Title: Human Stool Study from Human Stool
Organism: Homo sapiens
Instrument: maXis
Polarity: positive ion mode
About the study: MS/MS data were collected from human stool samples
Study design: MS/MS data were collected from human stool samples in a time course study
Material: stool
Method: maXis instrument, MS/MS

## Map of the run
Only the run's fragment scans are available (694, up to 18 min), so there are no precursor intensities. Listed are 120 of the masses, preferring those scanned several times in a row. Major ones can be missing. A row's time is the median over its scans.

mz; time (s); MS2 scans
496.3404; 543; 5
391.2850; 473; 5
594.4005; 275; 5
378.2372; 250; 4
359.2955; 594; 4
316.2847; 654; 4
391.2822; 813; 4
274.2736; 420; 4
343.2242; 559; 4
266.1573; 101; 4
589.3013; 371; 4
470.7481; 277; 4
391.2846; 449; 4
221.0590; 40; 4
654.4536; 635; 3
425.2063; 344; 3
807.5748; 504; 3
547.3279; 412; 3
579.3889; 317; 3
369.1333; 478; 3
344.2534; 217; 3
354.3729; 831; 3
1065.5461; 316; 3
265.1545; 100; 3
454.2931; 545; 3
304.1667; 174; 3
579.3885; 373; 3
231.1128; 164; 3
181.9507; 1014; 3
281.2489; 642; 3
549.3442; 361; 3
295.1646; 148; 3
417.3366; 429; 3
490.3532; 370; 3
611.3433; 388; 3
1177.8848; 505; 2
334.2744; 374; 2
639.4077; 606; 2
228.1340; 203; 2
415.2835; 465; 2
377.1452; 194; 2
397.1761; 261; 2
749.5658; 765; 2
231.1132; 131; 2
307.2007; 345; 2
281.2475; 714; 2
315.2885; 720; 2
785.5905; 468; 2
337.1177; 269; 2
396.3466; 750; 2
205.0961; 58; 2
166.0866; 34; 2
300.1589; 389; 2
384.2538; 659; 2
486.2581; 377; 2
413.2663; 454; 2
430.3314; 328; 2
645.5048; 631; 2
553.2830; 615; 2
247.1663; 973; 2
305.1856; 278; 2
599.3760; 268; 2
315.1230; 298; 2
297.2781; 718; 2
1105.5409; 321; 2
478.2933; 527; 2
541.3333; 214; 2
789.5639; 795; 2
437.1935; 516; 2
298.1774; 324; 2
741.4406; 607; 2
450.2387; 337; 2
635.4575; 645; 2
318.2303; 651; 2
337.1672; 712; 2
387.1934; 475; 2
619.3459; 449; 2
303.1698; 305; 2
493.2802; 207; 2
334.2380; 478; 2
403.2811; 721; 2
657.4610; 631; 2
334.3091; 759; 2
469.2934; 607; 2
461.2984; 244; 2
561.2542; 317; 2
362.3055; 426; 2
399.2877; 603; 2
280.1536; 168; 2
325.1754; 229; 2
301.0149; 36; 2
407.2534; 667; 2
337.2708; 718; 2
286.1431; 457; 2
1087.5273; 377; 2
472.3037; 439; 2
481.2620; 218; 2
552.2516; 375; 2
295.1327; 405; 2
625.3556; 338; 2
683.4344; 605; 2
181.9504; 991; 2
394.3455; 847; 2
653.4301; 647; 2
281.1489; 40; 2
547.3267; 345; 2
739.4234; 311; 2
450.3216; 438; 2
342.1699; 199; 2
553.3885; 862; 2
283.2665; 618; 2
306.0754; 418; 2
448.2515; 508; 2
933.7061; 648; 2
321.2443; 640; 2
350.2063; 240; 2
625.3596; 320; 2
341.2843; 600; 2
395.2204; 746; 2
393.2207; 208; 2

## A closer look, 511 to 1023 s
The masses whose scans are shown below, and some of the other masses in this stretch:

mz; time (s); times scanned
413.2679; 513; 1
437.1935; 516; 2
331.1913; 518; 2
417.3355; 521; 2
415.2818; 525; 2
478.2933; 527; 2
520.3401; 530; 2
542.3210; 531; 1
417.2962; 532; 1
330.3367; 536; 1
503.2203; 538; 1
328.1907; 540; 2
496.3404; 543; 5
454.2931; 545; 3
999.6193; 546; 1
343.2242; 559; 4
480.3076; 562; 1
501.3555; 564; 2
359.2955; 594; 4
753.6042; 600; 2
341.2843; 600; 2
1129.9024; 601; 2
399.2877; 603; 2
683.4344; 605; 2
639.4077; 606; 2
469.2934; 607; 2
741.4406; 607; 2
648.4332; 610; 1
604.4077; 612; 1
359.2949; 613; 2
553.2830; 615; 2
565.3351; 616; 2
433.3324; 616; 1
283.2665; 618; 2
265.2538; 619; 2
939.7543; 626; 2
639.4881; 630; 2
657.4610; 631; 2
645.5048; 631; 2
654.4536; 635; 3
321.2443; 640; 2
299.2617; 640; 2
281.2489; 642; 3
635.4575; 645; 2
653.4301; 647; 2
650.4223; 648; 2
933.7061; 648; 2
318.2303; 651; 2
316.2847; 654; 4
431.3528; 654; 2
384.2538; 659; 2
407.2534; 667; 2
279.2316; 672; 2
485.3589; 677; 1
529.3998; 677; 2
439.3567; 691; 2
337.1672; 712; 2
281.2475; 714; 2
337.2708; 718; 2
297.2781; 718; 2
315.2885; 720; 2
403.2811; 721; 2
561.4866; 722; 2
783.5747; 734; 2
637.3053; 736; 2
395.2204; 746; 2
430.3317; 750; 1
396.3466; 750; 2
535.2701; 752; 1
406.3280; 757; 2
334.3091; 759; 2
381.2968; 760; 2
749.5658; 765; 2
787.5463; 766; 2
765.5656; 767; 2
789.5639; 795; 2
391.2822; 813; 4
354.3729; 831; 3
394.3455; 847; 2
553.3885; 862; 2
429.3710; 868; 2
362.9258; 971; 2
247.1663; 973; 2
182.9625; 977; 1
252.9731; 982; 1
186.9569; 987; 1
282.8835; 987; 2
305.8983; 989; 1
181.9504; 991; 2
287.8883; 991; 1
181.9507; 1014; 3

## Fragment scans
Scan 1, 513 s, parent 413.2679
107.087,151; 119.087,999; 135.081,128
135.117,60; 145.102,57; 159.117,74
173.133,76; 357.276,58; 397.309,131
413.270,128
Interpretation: Ion C24H38NaO4+, likely [M+Na]+ of C24H38O4; structure open. Estimated probability 0.72.
Structure candidates for C24H38O4 [M+Na]+, most likely first: CC(CCC(=O)O)C1CCC2C3CC(=O)C4CC(O)CCC4(C)C3CCC12C: 25%; 7alpha-hydroxy-3-oxo-5beta-cholan-24-oate, CC(CCC(=O)O)C1CCC2C3C(O)CC4CC(=O)CCC4(C)C3CCC12C: 14%; 12alpha-hydroxy-3-oxo-5beta-cholan-24-oate, CC(CCC(=O)O)C1CCC2C3CCC4CC(=O)CCC4(C)C3CC(O)C12C: 14%; other: 47%
Fragment ions: 413.270: C24H38NaO4+ precursor; 357.276: C22H38NaO2+ (C2O2 lost); 173.133: C13H17+; 159.117: C12H15+; 145.102: C11H13+; 135.117: C10H15+; 135.081: C9H11O+; 119.087: C9H11+

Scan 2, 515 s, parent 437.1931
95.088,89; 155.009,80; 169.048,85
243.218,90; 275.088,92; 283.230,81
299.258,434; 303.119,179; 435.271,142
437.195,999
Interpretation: Best ion formula, uncertain: C24H30NaO6+. This scan alone may not settle the call.

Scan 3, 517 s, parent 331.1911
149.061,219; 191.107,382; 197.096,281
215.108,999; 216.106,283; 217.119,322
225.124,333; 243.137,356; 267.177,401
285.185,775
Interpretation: The ion is C20H27O4+. This scan alone may not settle the call.

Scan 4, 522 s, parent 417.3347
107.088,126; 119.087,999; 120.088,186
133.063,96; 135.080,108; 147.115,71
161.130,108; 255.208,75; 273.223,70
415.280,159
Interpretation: The ion is C27H45O3+. This scan alone may not settle the call. Estimated probability 0.94.
Structure candidates for C27H44O3 [M+H]+, most likely first: CC1=C(CCC(C)CO)OC2CC3C4CCC5CC(O)CCC5(C)C4CCC3(C)C12: 13%; CC1COC2(CC3C(CC4C5CCC6CC(O)CCC6(C)C5CCC34C)O2)C(C)C1: 5%; Tigogenin, CC1CCC2(OC1)OC1CC3C4CCC5CC(O)CCC5(C)C4CCC3(C)C1C2C: 5%; CC1CCC2(OC1)OC1CC3C4CCC5CC(O)CCC5(C)C4CCC3C1(C)C2C: 3%; CC1CCC2(OC1)OC1CC3C4CCC5CCC(O)CC5(C)C4CCC3(C)C1C2C: 3%; other: 71%
Fragment ions: 273.223: C19H29O+ (C8H16O2 lost); 135.080: C9H11O+; 119.087: C9H11+

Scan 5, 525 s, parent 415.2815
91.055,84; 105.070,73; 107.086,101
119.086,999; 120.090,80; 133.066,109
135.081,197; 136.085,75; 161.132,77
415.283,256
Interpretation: The ion is C24H40NaO4+. Estimated probability 0.99.
Structure candidates for C24H40O4 [M+Na]+, most likely first: Deoxycholic acid, CC(CCC(=O)O)C1CCC2C3CCC4CC(O)CCC4(C)C3CC(O)C12C: 7%; ChenoDeoxyCholic acid, CC(CCC(=O)O)C1CCC2C3C(O)CC4CC(O)CCC4(C)C3CCC12C: 5%; other: 88%
Fragment ions: 415.283: C24H40NaO4+ precursor; 135.081: C9H11O+; 133.066: C9H9O+; 119.086: C9H11+; 107.086: C8H11+; 105.070: C8H9+; 91.055: C7H7+

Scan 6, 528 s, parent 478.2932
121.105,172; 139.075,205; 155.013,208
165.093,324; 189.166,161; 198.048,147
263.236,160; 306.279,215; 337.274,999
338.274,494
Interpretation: Level 3: LPE 18:2 | C23H44NO7P | [M+H]+.
Fragment ions: 337.274: C21H37O3+ (C2H8NO4P lost); 306.279: C20H36NO+ (C3H9O6P lost); 139.075: C8H11O2+

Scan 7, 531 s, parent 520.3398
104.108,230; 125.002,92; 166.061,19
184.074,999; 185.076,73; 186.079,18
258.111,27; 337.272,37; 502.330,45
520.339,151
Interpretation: [M+H]+ of LPC 18:2, C26H50NO7P (rule-based lipid annotation).
Fragment ions: 520.339: C26H51NO7P+ precursor; 502.330: C26H49NO6P+ (H2O lost); 184.074: C5H15NO4P+; 104.108: C5H14NO+

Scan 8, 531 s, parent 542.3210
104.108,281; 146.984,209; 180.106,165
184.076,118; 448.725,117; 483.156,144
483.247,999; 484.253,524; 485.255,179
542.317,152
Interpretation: Appears at about the same time as scan 7, and the two masses fit one molecule, C26H50NO7P, as [M+H]+ there and [M+Na]+ here. A weak lead: LPC 18:2, C26H50NO7P, [M+Na]+.

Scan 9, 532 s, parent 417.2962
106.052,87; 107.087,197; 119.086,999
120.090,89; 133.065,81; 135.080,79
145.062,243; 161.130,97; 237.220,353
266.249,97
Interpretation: Ion C21H41N2O6+, likely [M+H]+ of C21H40N2O6; structure open. This scan alone may not settle the call. Estimated probability 0.90.
Structure candidates for C21H40N2O6 [M+H]+, most likely first: CCCCCCCCCCCCCC(O)CC(=O)NCC(=O)NC(CO)C(=O)O (in silico): 10%; CC(C)CCCCCCCCCCC(O)CC(=O)NCC(=O)NC(CO)C(=O)O (in silico): 6%; other: 84%
Fragment ions: 266.249: C17H32NO+ (C4H9NO5 lost); 133.065: C9H9O+; 119.086: C9H11+

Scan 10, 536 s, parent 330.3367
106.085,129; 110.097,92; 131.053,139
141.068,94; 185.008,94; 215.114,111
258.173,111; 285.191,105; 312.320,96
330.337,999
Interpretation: Best ion formula, uncertain: C20H44NO2+.

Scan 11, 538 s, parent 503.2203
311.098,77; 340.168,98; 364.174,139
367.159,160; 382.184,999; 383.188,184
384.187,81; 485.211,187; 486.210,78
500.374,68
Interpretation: Neutral losses: H2O to 485.211. Ranked ion formulas (unconfirmed): C26H35N2O6S+ 0.14.

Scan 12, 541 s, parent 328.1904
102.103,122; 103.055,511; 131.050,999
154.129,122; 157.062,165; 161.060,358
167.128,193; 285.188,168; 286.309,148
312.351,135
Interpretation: The ion is C20H26NO3+. Estimated probability 0.93.
Fragment ions: 161.060: C10H9O2+ (C10H17NO lost); 131.050: C9H7O+ (C11H19NO2 lost); 103.055: C8H7+

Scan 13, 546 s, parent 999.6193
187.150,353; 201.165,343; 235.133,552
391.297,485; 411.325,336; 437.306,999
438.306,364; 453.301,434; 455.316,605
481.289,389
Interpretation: Not annotated.

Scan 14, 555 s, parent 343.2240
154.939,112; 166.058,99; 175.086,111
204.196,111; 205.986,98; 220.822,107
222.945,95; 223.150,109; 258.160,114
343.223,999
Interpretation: Best ion formula, uncertain: C20H32NaO3+. This ion alone may not settle the call.

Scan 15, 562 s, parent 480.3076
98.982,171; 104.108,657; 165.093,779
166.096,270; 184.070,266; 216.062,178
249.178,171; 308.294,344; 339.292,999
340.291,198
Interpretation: Best ion formula, uncertain: C23H47NO7P+.

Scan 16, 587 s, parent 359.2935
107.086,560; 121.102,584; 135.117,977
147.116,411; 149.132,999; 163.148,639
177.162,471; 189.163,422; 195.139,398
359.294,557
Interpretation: Tentatively Lithocholic acid, CC(CCC(=O)O)C1CCC2C3CCC4CC(O)CCC4(C)C3CCC12C or a related isomer (C24H40O3, [M+H-H2O]+). Estimated probability 0.53. Class: Steroids and steroid derivatives.
Structure candidates for C24H40O3 [M+H-H2O]+, most likely first: Lithocholic acid, CC(CCC(=O)O)C1CCC2C3CCC4CC(O)CCC4(C)C3CCC12C: 47%; CC(CCC(=O)O)C1CCC2C3CCC4CCCC(O)C4(C)C3CCC12C: 4%; CC(CCC1CCC2C3CCC4CC(O)CCC4(C)C3CCC12C)C(=O)O: 3%; other: 46%
Fragment ions: 359.294: C24H39O2+ precursor; 195.139: C12H19O2+ (C12H20 lost); 189.163: C14H21+ (C10H18O2 lost); 163.148: C12H19+ (C12H20O2 lost); 149.132: C11H17+; 147.116: C11H15+; 135.117: C10H15+; 121.102: C9H13+; 107.086: C8H11+

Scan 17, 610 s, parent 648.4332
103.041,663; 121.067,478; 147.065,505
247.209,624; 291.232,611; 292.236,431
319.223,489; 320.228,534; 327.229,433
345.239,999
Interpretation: The ion is C33H62NO11+. This scan alone may not settle the call.

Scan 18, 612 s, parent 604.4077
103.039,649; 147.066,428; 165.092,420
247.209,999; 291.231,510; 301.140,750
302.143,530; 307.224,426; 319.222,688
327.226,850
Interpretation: The ion is C31H58NO10+. This scan alone may not settle the call.

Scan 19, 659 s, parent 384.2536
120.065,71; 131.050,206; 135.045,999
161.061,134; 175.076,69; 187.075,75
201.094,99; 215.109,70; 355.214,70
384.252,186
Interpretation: The ion is C24H34NO3+. Estimated probability 1.00. Class: Benzodioxoles.
Fragment ions: 384.252: C24H34NO3+ precursor; 187.075: C12H11O2+ (C12H23NO lost); 175.076: C11H11O2+; 161.061: C10H9O2+; 135.045: C8H7O2+; 131.050: C9H7O+

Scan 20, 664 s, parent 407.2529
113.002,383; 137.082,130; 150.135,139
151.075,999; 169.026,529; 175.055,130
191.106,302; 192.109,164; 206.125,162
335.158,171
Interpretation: Best ion formula, uncertain: C22H35N2O5+. This scan alone may not settle the call.

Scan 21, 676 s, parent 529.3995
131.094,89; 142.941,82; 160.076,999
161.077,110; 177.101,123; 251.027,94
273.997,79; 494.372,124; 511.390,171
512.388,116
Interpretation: The ion is C32H53N2O4+. Estimated probability 0.91.
Fragment ions: 511.390: C32H51N2O3+ (H2O lost); 160.076: C10H10NO+

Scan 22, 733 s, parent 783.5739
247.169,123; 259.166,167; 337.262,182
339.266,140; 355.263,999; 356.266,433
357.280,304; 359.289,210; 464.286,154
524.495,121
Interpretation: Best ion formula, uncertain: C48H79O8+. This scan alone may not settle the call.

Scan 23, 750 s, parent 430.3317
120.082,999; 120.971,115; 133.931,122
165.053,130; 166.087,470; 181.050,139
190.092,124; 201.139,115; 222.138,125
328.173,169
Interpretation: The ion is C27H44NO3+.

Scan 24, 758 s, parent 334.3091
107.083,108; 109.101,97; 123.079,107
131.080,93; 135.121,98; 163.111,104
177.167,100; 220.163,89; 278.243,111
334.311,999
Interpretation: Best ion formula, uncertain: C22H40NO+. This scan alone may not settle the call.

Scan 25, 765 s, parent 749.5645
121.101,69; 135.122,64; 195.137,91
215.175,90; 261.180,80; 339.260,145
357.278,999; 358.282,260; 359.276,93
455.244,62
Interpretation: Low-mass fragments fit 121.101 C9H13+.

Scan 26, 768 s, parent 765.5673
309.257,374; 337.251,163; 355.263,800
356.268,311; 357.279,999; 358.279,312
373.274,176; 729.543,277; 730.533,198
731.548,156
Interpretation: The ion is C48H77O7+.

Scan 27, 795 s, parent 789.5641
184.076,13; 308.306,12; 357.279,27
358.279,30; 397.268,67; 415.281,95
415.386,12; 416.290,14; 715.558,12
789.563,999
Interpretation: Best ion formula, uncertain: C48H78NaO7+.

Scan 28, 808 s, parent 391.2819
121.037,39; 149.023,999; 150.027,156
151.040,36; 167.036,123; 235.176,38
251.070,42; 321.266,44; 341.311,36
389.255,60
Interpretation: Best ion formula, uncertain: C22H40NaO4+.

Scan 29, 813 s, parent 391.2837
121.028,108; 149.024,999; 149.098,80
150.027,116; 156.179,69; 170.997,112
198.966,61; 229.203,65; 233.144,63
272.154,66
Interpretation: Ion C24H39O4+, likely [M+H]+ of C24H38O4; structure open. Estimated probability 0.76. Class: Benzene and substituted derivatives.
Structure candidates for C24H38O4 [M+H]+, most likely first: 2-O-octan-3-yl 1-O-octyl benzene-1,2-dicarboxylate, CCCCCCCCOC(=O)c1ccccc1C(=O)OC(CC)CCCCC: 6%; Dioctyl Phthalate, CCCCCCCCOC(=O)c1ccccc1C(=O)OCCCCCCCC: 5%; Di-n-2-propylpentylphthalate, CCCC(CCC)COC(=O)c1ccccc1C(=O)OCC(CCC)CCC: 4%; other: 85%
Fragment ions: 149.024: C8H5O3+; 121.028: C7H5O2+

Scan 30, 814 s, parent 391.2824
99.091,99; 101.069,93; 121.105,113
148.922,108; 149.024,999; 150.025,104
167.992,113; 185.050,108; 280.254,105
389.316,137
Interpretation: Best ion formula, uncertain: C22H40NaO4+.

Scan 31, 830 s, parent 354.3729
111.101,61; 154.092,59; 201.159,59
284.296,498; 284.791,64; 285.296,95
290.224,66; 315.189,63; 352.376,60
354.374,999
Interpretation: Best ion formula, uncertain: C23H48NO+.

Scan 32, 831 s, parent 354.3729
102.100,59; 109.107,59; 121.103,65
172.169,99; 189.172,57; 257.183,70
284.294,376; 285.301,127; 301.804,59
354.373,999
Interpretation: Best ion formula, uncertain: C23H48NO+.

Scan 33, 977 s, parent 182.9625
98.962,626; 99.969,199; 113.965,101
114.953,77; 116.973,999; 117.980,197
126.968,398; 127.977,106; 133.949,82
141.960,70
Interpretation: Reads as inorganic or metal-containing ion. Estimated probability 0.80.

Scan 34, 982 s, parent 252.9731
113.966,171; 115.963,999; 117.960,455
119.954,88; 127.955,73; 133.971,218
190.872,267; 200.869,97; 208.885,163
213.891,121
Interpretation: Reads as inorganic or metal-containing ion. Estimated probability 0.80.

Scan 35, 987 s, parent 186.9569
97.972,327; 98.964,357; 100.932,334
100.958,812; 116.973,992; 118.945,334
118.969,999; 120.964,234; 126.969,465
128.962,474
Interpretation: Reads as inorganic or metal-containing ion. This scan alone may not settle the call. Estimated probability 0.76.

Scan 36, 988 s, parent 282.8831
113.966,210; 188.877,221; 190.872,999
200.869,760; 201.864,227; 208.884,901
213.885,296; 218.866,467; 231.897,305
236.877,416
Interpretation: Reads as inorganic or metal-containing ion. Estimated probability 0.80.

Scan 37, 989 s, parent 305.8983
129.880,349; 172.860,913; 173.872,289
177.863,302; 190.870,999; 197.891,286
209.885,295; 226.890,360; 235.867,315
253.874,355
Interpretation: Reads as inorganic or metal-containing ion. Estimated probability 0.80.

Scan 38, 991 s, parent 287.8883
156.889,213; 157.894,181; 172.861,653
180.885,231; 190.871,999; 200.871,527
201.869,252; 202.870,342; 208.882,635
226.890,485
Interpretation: Reads as inorganic or metal-containing ion. Estimated probability 0.65.

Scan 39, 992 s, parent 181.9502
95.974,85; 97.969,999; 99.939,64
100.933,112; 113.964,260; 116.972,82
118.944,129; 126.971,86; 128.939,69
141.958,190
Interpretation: Reads as inorganic or metal-containing ion. Estimated probability 0.80.

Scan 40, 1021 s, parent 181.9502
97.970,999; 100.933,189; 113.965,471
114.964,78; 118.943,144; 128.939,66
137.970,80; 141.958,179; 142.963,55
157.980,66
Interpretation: Reads as inorganic or metal-containing ion. Estimated probability 0.80.

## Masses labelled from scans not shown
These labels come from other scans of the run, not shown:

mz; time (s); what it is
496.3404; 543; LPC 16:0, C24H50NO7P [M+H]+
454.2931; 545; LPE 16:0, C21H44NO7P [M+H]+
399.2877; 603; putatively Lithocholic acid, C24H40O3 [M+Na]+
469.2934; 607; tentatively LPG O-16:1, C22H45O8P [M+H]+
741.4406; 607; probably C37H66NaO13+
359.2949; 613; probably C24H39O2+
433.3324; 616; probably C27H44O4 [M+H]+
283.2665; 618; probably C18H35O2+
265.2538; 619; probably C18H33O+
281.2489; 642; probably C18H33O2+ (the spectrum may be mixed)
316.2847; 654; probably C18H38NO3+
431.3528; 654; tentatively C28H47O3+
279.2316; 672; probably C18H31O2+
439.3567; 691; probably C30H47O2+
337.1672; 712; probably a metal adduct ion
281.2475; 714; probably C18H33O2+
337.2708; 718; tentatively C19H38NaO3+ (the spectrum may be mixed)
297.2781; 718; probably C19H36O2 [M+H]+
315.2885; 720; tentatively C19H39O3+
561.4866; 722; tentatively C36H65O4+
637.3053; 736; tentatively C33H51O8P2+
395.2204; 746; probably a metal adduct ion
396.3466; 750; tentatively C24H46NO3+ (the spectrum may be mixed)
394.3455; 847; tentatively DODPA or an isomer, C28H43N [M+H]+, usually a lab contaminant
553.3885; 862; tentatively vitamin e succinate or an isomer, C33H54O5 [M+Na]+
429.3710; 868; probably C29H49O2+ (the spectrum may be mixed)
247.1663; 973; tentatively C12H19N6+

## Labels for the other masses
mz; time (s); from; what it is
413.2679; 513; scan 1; probably C24H38O4 [M+Na]+
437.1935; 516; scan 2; tentatively C24H30NaO6+
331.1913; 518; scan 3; probably C20H27O4+
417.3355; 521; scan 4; probably C27H45O3+
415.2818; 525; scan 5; C24H40NaO4+
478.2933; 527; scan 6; LPE 18:2, C23H44NO7P [M+H]+
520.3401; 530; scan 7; LPC 18:2, C26H50NO7P [M+H]+
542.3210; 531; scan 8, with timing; probably [M+Na]+ of the molecule that gives 520.3401 (LPC 18:2)
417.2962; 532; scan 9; probably C21H40N2O6 [M+H]+
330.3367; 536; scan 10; tentatively C20H44NO2+
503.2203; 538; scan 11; unassigned
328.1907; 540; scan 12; C20H26NO3+
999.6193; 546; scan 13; unassigned
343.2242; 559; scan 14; tentatively C20H32NaO3+
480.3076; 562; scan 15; tentatively C23H47NO7P+
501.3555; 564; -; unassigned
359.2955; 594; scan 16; tentatively Lithocholic acid or an isomer, C24H40O3 [M+H-H2O]+
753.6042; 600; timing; probably [2M+H]+ of the molecule that gives 399.2877 (putatively Lithocholic acid)
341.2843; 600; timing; probably [M+H-2H2O]+ of the molecule that gives 399.2877 (putatively Lithocholic acid)
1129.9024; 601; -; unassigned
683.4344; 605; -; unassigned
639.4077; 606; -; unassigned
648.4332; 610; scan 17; probably C33H62NO11+
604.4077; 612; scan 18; probably C31H58NO10+
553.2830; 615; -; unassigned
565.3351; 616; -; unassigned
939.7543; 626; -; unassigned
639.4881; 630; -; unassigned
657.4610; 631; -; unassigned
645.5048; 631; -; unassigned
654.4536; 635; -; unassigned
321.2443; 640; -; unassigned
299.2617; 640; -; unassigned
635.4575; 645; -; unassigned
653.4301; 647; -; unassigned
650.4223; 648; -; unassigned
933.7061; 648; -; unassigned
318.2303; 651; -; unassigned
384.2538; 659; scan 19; C24H34NO3+
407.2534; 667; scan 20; tentatively C22H35N2O5+
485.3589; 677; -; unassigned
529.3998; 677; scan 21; C32H53N2O4+
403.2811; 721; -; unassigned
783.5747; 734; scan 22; tentatively C48H79O8+
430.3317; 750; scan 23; probably C27H44NO3+
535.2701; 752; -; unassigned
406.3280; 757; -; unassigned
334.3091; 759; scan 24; tentatively C22H40NO+
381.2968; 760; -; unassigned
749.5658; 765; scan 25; unassigned
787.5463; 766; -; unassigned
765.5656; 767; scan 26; probably C48H77O7+
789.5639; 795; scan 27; tentatively C48H78NaO7+
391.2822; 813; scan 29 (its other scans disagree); probably C24H38O4 [M+H]+
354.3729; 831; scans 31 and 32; tentatively C23H48NO+
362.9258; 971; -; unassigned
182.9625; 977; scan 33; probably an inorganic or metal-containing ion
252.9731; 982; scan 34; probably an inorganic or metal-containing ion
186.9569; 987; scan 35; probably an inorganic or metal-containing ion
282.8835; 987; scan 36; probably an inorganic or metal-containing ion
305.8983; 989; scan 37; probably an inorganic or metal-containing ion
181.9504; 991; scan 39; probably an inorganic or metal-containing ion
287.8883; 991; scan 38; probably an inorganic or metal-containing ion
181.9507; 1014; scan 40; probably an inorganic or metal-containing ion

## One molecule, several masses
- At 530 s, 2 masses probably come from one molecule, LPC 18:2 (C26H50NO7P): 520.3401 [M+H]+ and 542.3210 [M+Na]+.
- At 603 s, 3 masses probably come from one molecule, putatively Lithocholic acid (C24H40O3): 399.2877 [M+Na]+, 341.2843 [M+H-2H2O]+ and 753.6042 [2M+H]+.